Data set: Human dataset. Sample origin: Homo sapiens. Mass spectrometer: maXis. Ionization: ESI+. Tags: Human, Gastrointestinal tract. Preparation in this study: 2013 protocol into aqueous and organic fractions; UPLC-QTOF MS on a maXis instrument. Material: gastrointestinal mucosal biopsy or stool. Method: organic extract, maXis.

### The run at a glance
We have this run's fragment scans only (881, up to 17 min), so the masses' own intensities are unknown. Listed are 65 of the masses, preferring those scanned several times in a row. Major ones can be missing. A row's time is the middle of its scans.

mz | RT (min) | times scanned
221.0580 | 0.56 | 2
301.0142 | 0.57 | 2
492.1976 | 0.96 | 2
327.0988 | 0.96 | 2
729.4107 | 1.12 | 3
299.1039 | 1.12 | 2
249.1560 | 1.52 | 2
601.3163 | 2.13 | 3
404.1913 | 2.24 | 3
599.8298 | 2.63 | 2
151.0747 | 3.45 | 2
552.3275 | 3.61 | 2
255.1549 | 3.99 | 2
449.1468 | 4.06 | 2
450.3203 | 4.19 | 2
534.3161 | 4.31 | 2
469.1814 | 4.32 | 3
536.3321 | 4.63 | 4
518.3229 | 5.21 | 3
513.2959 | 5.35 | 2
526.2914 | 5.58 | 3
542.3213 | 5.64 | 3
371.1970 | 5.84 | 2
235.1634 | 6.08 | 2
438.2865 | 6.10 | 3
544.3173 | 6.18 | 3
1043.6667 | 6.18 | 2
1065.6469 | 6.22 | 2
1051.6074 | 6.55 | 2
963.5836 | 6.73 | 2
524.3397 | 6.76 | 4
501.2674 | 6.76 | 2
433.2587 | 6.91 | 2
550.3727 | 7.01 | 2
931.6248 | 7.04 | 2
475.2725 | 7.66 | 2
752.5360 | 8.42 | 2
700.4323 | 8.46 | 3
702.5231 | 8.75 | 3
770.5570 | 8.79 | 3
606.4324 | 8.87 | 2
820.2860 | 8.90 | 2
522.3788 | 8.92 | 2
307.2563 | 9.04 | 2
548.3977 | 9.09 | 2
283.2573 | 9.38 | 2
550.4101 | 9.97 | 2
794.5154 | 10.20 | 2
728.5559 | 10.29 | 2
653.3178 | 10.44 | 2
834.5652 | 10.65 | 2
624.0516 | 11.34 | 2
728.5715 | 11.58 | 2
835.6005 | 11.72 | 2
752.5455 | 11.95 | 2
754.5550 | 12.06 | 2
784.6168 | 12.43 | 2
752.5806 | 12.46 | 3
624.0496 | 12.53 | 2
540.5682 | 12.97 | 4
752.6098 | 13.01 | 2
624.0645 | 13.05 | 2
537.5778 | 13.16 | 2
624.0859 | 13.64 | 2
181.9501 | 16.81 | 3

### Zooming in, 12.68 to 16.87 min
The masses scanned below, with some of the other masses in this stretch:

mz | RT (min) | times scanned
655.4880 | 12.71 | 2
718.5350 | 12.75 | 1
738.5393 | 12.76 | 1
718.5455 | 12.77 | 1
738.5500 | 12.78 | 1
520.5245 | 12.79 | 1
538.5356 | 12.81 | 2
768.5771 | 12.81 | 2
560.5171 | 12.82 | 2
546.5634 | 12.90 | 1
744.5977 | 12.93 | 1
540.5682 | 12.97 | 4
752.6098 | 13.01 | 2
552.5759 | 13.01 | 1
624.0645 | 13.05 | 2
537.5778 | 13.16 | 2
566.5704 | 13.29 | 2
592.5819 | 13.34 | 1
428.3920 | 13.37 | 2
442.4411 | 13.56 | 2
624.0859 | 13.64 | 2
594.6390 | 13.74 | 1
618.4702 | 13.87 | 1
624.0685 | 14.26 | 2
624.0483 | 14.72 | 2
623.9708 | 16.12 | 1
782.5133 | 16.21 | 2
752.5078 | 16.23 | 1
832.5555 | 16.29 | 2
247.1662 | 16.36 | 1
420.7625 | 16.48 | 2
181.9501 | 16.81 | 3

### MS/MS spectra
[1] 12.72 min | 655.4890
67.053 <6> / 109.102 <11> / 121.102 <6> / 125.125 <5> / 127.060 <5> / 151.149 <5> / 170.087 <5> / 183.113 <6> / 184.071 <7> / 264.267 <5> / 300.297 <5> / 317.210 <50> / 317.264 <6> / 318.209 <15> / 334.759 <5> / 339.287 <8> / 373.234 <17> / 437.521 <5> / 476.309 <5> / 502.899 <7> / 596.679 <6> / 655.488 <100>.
Low-mass fragments fit 151.149 C11H19+, 121.102 C9H13+, 109.102 C8H13+. Formula: undetermined. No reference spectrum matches.

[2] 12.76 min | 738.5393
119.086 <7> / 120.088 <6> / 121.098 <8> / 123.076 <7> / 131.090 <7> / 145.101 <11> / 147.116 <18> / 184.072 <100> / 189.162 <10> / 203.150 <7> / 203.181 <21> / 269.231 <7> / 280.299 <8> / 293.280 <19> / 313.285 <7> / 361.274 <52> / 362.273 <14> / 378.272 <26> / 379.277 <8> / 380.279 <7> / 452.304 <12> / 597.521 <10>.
Best ion formula, uncertain: C42H77NO7P+.
Peaks:
119.086: C9H11+
145.101: C11H13+
147.116: C11H15+
184.072: C5H15NO4P+
189.162: C14H21+
280.299: C19H38N+
293.280: C20H37O+
313.285: C23H37+
361.274: C23H37O3+
378.272: C19H41NO4P+
597.521: C40H69O3+ (loss of C2H8NO4P)

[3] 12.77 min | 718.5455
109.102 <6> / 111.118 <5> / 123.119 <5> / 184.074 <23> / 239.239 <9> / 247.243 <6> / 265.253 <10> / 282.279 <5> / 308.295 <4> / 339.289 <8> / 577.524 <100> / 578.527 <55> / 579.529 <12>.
Mass differences fit C2H8NO4P to 577.524. Low-mass fragments fit 111.118 C8H15+, 109.102 C8H13+. Formula: undetermined. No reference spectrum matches.

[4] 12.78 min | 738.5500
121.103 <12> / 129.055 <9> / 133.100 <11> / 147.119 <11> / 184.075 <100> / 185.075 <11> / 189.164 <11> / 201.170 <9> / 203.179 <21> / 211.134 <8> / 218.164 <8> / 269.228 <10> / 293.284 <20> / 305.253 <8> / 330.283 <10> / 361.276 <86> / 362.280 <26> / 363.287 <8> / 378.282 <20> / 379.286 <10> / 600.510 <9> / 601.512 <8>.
Formula: undetermined. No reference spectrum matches.

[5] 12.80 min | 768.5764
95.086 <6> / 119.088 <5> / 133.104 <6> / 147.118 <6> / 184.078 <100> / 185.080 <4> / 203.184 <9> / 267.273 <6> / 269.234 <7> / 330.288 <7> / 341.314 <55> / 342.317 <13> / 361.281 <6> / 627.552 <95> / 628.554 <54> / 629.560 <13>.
Mass differences fit C2H8NO4P to 627.552. Low-mass fragments fit 95.086 C7H11+. Formula: undetermined. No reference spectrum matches.

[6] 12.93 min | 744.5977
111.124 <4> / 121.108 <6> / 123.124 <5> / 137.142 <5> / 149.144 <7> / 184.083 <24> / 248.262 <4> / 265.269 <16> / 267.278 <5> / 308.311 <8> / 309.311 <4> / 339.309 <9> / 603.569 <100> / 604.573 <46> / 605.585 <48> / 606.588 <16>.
Best ion formula, uncertain: C39H84N3NaO6P+. This ion alone may not settle the call.
Peaks:
267.278: C17H35N2+

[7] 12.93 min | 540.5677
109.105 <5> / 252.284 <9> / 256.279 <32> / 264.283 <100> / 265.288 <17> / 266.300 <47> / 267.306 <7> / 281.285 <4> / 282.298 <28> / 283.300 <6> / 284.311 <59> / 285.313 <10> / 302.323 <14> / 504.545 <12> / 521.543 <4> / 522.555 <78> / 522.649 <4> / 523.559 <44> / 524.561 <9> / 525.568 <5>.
Best ion formula, uncertain: C35H74NO2+.

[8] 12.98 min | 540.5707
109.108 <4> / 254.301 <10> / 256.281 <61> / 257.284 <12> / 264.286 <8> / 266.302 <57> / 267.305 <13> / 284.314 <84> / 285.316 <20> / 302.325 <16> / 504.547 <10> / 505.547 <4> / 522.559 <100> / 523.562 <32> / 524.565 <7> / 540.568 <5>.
Best ion formula, uncertain: C35H74NO2+. Much of the strong signal is not assigned to this ion.

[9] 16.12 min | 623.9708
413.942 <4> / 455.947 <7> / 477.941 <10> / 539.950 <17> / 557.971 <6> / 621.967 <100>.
Reads as inorganic or metal-containing ion.

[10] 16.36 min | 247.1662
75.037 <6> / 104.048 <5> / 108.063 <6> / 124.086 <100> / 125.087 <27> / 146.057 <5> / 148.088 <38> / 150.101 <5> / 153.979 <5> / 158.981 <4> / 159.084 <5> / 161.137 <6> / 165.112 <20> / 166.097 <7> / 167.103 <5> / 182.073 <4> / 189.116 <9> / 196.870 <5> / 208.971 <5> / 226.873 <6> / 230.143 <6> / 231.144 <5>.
Best ion formula, uncertain: C16H23O2+. This scan alone may not settle the call. Much of the strong signal is not assigned to this ion.

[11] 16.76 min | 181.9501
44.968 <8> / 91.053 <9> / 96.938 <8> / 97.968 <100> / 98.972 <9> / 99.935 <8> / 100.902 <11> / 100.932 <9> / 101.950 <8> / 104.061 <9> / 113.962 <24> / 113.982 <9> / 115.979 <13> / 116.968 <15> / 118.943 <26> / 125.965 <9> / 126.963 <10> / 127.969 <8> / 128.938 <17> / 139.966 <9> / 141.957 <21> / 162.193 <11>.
Reads as inorganic or metal-containing ion. This scan alone may not settle the call.

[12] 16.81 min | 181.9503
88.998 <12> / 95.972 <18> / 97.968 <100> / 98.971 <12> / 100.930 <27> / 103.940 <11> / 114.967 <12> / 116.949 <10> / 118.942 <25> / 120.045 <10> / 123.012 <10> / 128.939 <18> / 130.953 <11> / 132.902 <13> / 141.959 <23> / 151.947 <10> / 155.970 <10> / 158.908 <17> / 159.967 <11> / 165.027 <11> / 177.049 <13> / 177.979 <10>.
Reads as inorganic or metal-containing ion. This scan alone may not settle the call.

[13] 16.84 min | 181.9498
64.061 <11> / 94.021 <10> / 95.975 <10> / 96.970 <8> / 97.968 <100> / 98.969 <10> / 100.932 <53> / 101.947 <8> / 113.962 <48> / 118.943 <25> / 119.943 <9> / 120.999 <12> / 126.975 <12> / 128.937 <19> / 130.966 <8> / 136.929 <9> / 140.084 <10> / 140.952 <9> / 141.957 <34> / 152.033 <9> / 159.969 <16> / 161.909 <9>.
Reads as inorganic or metal-containing ion.

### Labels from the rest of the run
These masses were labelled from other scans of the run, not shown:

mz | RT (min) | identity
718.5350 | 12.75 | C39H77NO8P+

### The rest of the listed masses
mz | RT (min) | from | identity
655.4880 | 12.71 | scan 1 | unassigned
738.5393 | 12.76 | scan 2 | tentatively C42H77NO7P+
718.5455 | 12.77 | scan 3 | unassigned
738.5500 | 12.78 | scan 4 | unassigned
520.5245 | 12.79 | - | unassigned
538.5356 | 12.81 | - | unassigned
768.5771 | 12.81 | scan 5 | unassigned
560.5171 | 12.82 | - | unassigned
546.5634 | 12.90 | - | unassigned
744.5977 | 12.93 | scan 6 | tentatively C39H84N3NaO6P+
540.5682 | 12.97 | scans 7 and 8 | tentatively C35H74NO2+
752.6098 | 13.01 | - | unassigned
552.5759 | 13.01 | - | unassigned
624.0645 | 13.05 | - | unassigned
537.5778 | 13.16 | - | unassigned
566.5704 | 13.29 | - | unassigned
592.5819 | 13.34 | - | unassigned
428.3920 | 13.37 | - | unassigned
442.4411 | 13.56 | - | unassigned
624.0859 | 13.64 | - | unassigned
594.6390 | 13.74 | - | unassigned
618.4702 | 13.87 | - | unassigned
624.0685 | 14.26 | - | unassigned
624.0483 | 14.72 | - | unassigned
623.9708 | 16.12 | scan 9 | probably an inorganic or metal-containing ion
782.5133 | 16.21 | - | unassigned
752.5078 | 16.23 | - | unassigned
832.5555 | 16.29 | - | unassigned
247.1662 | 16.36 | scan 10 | tentatively C16H23O2+ (the spectrum may be mixed)
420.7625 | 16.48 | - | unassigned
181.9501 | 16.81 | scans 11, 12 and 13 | probably an inorganic or metal-containing ion